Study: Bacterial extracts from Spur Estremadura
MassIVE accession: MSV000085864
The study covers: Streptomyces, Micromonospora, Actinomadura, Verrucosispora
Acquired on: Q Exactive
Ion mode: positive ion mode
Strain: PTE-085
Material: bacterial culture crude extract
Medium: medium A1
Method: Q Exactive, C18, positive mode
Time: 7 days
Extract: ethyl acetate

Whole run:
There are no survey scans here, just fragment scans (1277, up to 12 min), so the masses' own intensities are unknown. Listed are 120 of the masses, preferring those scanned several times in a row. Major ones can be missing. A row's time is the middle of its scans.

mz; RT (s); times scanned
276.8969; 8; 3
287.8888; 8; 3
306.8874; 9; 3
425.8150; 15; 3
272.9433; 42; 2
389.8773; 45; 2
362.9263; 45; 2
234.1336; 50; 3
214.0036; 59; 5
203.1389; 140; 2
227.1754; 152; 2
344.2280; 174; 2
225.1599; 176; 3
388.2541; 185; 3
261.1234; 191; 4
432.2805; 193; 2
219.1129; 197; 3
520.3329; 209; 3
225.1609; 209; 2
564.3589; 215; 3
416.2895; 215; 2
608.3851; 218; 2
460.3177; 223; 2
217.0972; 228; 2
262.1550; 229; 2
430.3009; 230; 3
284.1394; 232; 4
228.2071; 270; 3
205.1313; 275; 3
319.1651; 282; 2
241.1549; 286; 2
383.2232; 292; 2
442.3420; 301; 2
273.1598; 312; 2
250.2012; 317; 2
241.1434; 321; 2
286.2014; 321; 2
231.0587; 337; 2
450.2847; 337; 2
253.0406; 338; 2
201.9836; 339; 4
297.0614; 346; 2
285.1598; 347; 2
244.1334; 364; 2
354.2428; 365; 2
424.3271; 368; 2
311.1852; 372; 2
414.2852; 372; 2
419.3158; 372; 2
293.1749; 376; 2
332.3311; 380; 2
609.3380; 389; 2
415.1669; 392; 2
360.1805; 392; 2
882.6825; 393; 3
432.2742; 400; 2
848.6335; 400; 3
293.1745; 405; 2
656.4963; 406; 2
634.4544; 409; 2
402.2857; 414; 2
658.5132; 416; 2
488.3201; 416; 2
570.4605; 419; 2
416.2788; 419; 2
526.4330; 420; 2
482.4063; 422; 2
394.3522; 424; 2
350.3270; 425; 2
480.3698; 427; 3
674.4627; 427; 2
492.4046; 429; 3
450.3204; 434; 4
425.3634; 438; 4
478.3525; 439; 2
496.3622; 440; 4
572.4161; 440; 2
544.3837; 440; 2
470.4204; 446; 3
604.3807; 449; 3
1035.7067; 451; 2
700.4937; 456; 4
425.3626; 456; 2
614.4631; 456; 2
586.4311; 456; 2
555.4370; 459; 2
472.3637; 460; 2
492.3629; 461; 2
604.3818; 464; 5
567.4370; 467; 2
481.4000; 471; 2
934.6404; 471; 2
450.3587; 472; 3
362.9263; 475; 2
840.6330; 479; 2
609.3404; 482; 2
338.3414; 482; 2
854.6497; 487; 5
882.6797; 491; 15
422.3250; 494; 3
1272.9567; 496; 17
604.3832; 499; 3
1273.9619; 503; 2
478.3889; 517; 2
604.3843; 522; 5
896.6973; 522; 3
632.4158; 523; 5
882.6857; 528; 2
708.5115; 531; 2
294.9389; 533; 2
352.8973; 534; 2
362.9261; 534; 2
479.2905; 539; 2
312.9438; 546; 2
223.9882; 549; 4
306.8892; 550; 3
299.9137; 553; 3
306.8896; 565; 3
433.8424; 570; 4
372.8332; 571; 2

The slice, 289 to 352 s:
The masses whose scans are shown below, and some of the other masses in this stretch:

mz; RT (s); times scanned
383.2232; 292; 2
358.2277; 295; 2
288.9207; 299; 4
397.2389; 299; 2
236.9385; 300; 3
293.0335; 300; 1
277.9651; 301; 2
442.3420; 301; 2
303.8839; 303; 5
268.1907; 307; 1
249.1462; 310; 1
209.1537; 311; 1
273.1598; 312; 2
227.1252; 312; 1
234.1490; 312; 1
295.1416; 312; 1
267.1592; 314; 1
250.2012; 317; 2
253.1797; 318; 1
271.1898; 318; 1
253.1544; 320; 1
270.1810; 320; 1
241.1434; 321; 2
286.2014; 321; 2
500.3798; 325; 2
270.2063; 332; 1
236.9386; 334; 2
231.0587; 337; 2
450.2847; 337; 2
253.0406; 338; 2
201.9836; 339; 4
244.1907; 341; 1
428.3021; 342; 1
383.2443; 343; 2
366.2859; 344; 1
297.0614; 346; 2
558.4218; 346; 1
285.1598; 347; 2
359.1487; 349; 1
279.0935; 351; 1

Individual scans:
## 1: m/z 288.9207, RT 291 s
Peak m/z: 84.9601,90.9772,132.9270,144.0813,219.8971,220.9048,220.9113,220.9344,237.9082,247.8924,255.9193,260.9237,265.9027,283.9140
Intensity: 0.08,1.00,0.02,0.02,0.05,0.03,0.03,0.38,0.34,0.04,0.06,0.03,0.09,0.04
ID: Reads as inorganic or metal-containing ion. Confidence 0.80.

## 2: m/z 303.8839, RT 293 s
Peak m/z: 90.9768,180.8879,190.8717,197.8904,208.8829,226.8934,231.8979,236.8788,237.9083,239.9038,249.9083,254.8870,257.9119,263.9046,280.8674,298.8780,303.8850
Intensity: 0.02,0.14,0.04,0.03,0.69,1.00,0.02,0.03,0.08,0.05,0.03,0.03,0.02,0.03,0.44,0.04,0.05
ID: Reads as inorganic or metal-containing ion. Confidence 0.80.

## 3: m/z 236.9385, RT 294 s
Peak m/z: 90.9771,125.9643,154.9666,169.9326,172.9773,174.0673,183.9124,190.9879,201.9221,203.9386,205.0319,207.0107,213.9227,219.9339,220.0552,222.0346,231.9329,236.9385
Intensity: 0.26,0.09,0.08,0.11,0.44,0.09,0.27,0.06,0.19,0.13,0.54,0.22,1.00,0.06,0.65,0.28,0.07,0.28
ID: Reads as inorganic or metal-containing ion. Confidence 0.80.

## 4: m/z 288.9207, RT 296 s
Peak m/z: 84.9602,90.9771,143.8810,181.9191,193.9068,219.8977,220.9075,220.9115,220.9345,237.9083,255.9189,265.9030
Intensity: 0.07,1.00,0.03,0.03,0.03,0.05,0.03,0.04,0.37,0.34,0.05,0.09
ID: Reads as inorganic or metal-containing ion. Confidence 0.80.

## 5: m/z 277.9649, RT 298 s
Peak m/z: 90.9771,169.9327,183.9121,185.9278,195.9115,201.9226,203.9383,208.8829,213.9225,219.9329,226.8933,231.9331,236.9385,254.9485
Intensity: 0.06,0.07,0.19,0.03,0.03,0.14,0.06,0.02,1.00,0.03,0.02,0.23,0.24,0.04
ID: Reads as inorganic or metal-containing ion. Confidence 0.80.

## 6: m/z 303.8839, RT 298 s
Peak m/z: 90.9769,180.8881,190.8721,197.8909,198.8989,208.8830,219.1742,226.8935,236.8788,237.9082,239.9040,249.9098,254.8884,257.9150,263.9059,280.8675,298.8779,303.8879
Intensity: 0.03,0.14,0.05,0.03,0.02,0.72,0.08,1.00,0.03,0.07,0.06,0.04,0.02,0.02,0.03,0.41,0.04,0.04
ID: Reads as inorganic or metal-containing ion. Confidence 0.80.

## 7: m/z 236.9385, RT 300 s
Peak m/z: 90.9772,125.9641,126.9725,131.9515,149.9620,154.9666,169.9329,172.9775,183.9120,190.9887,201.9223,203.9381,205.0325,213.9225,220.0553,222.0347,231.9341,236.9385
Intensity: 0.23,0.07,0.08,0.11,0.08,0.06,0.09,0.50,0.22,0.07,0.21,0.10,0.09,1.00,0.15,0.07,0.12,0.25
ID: Reads as inorganic or metal-containing ion. Confidence 0.80.

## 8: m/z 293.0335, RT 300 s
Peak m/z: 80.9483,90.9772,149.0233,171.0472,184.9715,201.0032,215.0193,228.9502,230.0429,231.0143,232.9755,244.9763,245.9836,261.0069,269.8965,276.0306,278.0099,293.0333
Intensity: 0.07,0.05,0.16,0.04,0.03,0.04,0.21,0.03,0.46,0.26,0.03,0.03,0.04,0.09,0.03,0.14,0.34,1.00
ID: Neutral losses: CH4O to 261.0069. Formula candidates: C11H9N4O4S+, score 0.31.

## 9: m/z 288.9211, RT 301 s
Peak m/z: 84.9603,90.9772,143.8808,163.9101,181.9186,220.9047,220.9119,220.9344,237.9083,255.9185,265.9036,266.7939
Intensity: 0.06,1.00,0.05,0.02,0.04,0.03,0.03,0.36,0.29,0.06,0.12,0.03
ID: Reads as inorganic or metal-containing ion. Confidence 0.80.

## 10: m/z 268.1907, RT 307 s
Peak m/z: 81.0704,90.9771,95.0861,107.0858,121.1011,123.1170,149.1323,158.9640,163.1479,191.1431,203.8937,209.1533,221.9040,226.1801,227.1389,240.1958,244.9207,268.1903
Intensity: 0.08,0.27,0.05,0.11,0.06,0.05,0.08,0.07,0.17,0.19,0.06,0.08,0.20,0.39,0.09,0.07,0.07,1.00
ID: The ion is C15H26NO3+. Confidence 0.95.
Assigned peaks:
  81.0704 = C6H9+
  95.0861 = C7H11+
  107.0858 = C8H11+
  121.1011 = C9H13+
  123.1170 = C9H15+
  149.1323 = C11H17+
  163.1479 = C12H19+
  191.1431 = C13H19O+ (C2H7NO2 lost)
  209.1533 = C13H21O2+ (C2H5NO lost)
  226.1801 = C13H24NO2+ (C2H2O lost)
  240.1958 = C14H26NO2+ (CO lost)
  268.1903 = C15H26NO3+ precursor

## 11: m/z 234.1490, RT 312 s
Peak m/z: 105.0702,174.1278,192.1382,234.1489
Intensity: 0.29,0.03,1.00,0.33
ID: The ion is C14H20NO2+. Confidence 0.99.
Assigned peaks:
  105.0702 = C8H9+
  192.1382 = C12H18NO+ (C2H2O lost)
  234.1489 = C14H20NO2+ precursor

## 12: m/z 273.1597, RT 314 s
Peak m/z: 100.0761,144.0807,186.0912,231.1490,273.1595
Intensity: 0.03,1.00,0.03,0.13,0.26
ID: Ion C16H21N2O2+, likely [M+H]+ of C16H20N2O2; structure open. Confidence 0.76.
Assigned peaks:
  144.0807 = C10H10N+
  231.1490 = C14H19N2O+ (C2H2O lost)
  273.1595 = C16H21N2O2+ precursor

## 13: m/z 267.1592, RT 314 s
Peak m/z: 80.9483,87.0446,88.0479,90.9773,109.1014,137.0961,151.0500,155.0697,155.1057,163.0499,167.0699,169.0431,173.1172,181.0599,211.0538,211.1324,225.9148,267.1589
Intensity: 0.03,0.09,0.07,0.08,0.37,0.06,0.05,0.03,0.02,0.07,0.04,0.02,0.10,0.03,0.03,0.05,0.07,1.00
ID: Ion C15H23O4+, likely [M+H]+ of C15H22O4; structure open. Confidence 0.72.
Assigned peaks:
  87.0446 = C4H7O2+
  109.1014 = C8H13+
  137.0961 = C9H13O+
  155.0697 = C8H11O3+
  155.1057 = C9H15O2+
  167.0699 = C9H11O3+
  173.1172 = C9H17O3+ (C6H6O lost)
  211.1324 = C12H19O3+ (C3H4O lost)
  267.1589 = C15H23O4+ precursor

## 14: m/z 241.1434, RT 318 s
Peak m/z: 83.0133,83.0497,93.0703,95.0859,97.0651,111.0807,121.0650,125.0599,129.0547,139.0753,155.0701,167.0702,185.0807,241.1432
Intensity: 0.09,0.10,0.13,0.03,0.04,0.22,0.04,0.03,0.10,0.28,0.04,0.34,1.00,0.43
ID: Ion C13H21O4+, likely [M+H]+ of C13H20O4; structure open. Confidence 0.96.
Assigned peaks:
  83.0133 = C4H3O2+
  83.0497 = C5H7O+
  93.0703 = C7H9+
  97.0651 = C6H9O+
  111.0807 = C7H11O+
  121.0650 = C8H9O+
  129.0547 = C6H9O3+
  139.0753 = C8H11O2+
  155.0701 = C8H11O3+ (C5H10O lost)
  167.0702 = C9H11O3+ (C4H10O lost)
  185.0807 = C9H13O4+ (C4H8 lost)
  241.1432 = C13H21O4+ precursor

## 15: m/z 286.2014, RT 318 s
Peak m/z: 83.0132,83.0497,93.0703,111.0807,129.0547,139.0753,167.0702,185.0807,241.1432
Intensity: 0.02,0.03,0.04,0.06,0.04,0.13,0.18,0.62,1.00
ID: The ion is C15H28NO4+. Confidence 1.00.
Assigned peaks:
  111.0807 = C7H11O+
  139.0753 = C8H11O2+
  185.0807 = C9H13O4+
  241.1432 = C13H21O4+ (C2H7N lost)

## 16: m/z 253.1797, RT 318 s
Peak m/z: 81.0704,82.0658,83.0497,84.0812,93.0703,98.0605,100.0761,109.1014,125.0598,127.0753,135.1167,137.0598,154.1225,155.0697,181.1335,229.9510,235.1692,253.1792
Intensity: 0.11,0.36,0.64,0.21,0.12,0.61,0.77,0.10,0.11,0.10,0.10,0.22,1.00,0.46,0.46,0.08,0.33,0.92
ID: Neutral losses: H2O to 235.1692. By mass alone: 135.1167 C10H15+, 109.1014 C8H13+, 93.0703 C7H9+, 81.0704 C6H9+.

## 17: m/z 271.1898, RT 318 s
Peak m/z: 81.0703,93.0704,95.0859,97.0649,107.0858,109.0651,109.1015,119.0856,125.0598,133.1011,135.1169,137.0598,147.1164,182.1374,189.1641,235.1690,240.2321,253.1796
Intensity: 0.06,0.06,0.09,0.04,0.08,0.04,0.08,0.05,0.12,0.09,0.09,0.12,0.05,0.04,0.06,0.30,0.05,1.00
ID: Ion C15H27O4+, likely [M+H]+ of C15H26O4; structure open. Confidence 0.86.
Assigned peaks:
  81.0703 = C6H9+
  93.0704 = C7H9+
  95.0859 = C7H11+
  107.0858 = C8H11+
  109.1015 = C8H13+
  119.0856 = C9H11+
  125.0598 = C7H9O2+
  133.1011 = C10H13+
  135.1169 = C10H15+
  137.0598 = C8H9O2+
  147.1164 = C11H15+
  189.1641 = C14H21+
  235.1690 = C15H23O2+ (2 H2O lost)
  253.1796 = C15H25O3+ (H2O lost)

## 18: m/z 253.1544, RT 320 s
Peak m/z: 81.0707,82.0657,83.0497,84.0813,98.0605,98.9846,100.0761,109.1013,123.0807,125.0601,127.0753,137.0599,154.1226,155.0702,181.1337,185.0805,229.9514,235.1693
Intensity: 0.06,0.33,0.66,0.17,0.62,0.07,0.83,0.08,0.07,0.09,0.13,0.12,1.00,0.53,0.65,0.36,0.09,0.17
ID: Tentative composition C13H21N2O3+. This ion alone may not settle the call. Confidence 0.77.
Assigned peaks:
  81.0707 = C6H9+
  82.0657 = C5H8N+
  83.0497 = C5H7O+
  84.0813 = C5H10N+
  98.0605 = C5H8NO+
  100.0761 = C5H10NO+
  109.1013 = C8H13+
  123.0807 = C8H11O+
  125.0601 = C7H9O2+
  127.0753 = C7H11O2+
  137.0599 = C8H9O2+
  154.1226 = C9H16NO+ (C4H5NO2 lost)
  155.0702 = C8H11O3+ (C5H10N2 lost)
  181.1337 = C10H17N2O+ (C3H4O2 lost)

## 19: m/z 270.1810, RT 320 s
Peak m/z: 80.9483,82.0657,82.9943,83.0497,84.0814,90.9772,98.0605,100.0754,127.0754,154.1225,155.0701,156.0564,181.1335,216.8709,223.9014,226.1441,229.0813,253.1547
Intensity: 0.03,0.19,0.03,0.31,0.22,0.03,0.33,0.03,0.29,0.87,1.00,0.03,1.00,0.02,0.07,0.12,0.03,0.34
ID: Tentative composition C13H24N3O3+. Confidence 0.79.
Ranked candidates for C13H25N3O4 [M+H-H2O]+:
  4,4'-(ethyl-2-nitropropane-1,3-diyl)bismorpholine, CCC(CN1CCOCC1)(CN1CCOCC1)[N+](=O)[O-] 0.14
  none of these 0.86
Assigned peaks:
  82.0657 = C5H8N+
  83.0497 = C5H7O+
  84.0814 = C5H10N+
  98.0605 = C5H8NO+
  127.0754 = C7H11O2+
  154.1225 = C9H16NO+
  155.0701 = C8H11O3+
  181.1335 = C10H17N2O+ (C3H7NO2 lost)
  226.1441 = C12H20NO3+ (CH4N2 lost)
  253.1547 = C13H21N2O3+ (NH3 lost)

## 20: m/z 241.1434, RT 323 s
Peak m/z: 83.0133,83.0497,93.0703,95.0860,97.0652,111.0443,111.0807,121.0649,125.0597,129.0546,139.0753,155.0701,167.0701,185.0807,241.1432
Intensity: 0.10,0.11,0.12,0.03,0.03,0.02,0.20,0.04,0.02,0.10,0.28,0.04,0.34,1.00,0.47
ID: The ion is C13H21O4+. Confidence 1.00.
Assigned peaks:
  83.0133 = C4H3O2+
  83.0497 = C5H7O+
  93.0703 = C7H9+
  111.0807 = C7H11O+
  129.0546 = C6H9O3+
  139.0753 = C8H11O2+
  155.0701 = C8H11O3+ (C5H10O lost)
  167.0701 = C9H11O3+ (C4H10O lost)
  185.0807 = C9H13O4+ (C4H8 lost)
  241.1432 = C13H21O4+ precursor

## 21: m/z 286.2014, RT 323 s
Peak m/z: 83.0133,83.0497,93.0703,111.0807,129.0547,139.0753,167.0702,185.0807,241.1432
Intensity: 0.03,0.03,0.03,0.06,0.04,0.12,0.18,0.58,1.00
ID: The ion is C15H28NO4+. Confidence 1.00.
Assigned peaks:
  111.0807 = C7H11O+
  139.0753 = C8H11O2+
  185.0807 = C9H13O4+
  241.1432 = C13H21O4+ (C2H7N lost)

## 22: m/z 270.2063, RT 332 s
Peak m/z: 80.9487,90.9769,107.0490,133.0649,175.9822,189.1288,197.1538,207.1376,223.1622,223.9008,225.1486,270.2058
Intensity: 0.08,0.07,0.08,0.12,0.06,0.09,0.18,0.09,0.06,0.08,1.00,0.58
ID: The ion is C15H28NO3+. Confidence 0.99.
Assigned peaks:
  107.0490 = C7H7O+
  133.0649 = C9H9O+
  189.1288 = C13H17O+
  197.1538 = C12H21O2+ (C3H7NO lost)
  207.1376 = C13H19O2+
  225.1486 = C13H21O3+ (C2H7N lost)
  270.2058 = C15H28NO3+ precursor

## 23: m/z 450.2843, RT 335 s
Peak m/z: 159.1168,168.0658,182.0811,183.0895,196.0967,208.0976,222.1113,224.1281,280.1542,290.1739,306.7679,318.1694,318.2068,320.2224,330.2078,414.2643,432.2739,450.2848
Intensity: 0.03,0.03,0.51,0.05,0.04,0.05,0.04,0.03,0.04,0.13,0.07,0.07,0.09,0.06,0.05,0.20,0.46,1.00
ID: The ion is C25H40NO6+. Confidence 1.00. Likely class: Prenol lipids.
Assigned peaks:
  159.1168 = C12H15+
  168.0658 = C8H10NO3+
  182.0811 = C9H12NO3+
  196.0967 = C10H14NO3+
  208.0976 = C11H14NO3+
  222.1113 = C12H16NO3+
  224.1281 = C12H18NO3+
  280.1542 = C15H22NO4+
  290.1739 = C17H24NO3+
  318.1694 = C18H24NO4+
  318.2068 = C19H28NO3+
  320.2224 = C19H30NO3+
  330.2078 = C20H28NO3+
  414.2643 = C25H36NO4+ (2 H2O lost)
  432.2739 = C25H38NO5+ (H2O lost)
  450.2848 = C25H40NO6+ precursor

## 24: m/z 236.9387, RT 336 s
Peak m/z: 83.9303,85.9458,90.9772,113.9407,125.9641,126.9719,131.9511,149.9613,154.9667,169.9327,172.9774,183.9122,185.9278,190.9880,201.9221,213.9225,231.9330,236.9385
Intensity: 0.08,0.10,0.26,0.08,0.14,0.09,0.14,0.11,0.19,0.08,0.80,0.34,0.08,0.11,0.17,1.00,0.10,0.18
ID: Reads as inorganic or metal-containing ion. Confidence 0.80.

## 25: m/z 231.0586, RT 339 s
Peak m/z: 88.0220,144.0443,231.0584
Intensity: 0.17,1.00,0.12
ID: [M+H]+ of C12H10N2OS; best candidate, uncertain: 3-(4,5-dihydro-1,3-thiazole-2-carbonyl)-1H-indole, O=C(C1=NCCS1)c1c[nH]c2ccccc12. Confidence 0.56. Likely class: Indoles and derivatives.
Ranked candidates for C12H10N2OS [M+H]+:
  3-(4,5-dihydro-1,3-thiazole-2-carbonyl)-1H-indole, O=C(C1=NCCS1)c1c[nH]c2ccccc12 0.56
  none of these 0.44
Assigned peaks:
  88.0220 = C3H6NS+
  144.0443 = C9H6NO+ (C3H5NS lost)
  231.0584 = C12H11N2OS+ precursor

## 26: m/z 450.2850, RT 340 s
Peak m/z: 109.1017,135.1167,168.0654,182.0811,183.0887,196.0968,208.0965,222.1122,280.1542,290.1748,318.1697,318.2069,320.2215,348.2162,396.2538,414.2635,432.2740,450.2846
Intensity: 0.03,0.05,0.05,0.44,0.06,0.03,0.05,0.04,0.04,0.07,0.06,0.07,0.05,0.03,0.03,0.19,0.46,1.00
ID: The ion is C25H40NO6+. Confidence 1.00. Likely class: Prenol lipids.
Assigned peaks:
  109.1017 = C8H13+
  135.1167 = C10H15+
  168.0654 = C8H10NO3+
  182.0811 = C9H12NO3+
  183.0887 = C9H13NO3+•
  196.0968 = C10H14NO3+
  208.0965 = C11H14NO3+
  222.1122 = C12H16NO3+
  280.1542 = C15H22NO4+
  290.1748 = C17H24NO3+
  318.1697 = C18H24NO4+
  318.2069 = C19H28NO3+
  320.2215 = C19H30NO3+
  348.2162 = C20H30NO4+
  396.2538 = C25H34NO3+ (3 H2O lost)
  414.2635 = C25H36NO4+ (2 H2O lost)
  432.2740 = C25H38NO5+ (H2O lost)
  450.2846 = C25H40NO6+ precursor

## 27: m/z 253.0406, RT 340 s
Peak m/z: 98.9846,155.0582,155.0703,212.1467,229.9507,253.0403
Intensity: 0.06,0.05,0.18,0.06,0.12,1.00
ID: Appears at about the same time as scan 25, and the two masses fit one molecule, C12H10N2OS, as [M+H]+ there and [M+Na]+ here. That would make the ion C12H10N2NaOS+.

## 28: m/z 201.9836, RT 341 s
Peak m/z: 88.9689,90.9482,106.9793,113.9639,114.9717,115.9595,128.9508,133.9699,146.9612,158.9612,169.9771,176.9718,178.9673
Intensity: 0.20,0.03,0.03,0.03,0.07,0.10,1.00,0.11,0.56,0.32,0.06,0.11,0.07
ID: Reads as inorganic or metal-containing ion. Confidence 0.80.

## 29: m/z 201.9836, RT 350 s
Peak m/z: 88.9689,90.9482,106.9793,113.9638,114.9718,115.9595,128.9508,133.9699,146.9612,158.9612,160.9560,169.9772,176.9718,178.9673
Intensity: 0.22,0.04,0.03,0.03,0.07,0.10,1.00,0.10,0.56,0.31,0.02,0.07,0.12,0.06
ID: Reads as inorganic or metal-containing ion. Confidence 0.80.

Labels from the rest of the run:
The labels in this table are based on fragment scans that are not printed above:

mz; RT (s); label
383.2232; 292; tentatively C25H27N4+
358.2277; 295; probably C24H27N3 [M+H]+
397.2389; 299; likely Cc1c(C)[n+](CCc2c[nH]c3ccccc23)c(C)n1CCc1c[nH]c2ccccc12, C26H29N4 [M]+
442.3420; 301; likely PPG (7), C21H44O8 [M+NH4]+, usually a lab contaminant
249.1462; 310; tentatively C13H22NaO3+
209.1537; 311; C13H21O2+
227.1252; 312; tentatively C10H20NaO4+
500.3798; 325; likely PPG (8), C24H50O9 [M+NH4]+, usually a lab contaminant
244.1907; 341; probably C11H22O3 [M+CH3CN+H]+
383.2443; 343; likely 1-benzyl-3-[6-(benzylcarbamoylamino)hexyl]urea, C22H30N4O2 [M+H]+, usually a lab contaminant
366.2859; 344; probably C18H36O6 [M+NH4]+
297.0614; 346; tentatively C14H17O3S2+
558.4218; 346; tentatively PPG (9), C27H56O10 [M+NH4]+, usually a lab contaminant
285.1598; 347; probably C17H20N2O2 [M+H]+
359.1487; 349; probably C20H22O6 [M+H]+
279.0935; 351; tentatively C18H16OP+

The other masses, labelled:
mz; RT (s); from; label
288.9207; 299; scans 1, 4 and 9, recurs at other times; probably an inorganic or metal-containing ion (perhaps background, or a peak's tail)
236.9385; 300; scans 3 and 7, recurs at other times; probably an inorganic or metal-containing ion (perhaps background, or a peak's tail)
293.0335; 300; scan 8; unknown
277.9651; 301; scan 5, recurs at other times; probably an inorganic or metal-containing ion (perhaps background, or a peak's tail)
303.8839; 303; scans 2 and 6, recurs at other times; probably an inorganic or metal-containing ion (perhaps background, or a peak's tail)
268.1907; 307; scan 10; C15H26NO3+
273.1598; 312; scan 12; probably C16H20N2O2 [M+H]+
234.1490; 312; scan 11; C14H20NO2+
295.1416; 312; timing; probably [M+Na]+ of the molecule that gives 273.1598 (C16H20N2O2)
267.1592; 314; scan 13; probably C15H22O4 [M+H]+
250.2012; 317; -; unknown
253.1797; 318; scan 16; unknown
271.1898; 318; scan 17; probably C15H26O4 [M+H]+
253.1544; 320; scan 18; tentatively C13H21N2O3+
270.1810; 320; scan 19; tentatively C13H24N3O3+
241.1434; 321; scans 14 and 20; probably C13H20O4 [M+H]+
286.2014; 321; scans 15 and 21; C15H28NO4+
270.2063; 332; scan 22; C15H28NO3+
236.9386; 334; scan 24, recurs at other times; probably an inorganic or metal-containing ion (perhaps background, or a peak's tail)
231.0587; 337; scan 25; tentatively 3-(4,5-dihydro-1,3-thiazole-2-carbonyl)-1H-indole, C12H10N2OS [M+H]+
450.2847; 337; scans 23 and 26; C25H40NO6+
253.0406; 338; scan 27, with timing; probably [M+Na]+ of the molecule that gives 231.0587 (C12H10N2OS)
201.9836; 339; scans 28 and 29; probably an inorganic or metal-containing ion
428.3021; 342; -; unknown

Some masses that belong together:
- At 312 s, 2 masses probably come from one molecule, C16H20N2O2: 273.1598 [M+H]+ and 295.1416 [M+Na]+.
- At 337 s, 2 masses probably come from one molecule, tentatively 3-(4,5-dihydro-1,3-thiazole-2-carbonyl)-1H-indole (C12H10N2OS): 231.0587 [M+H]+ and 253.0406 [M+Na]+.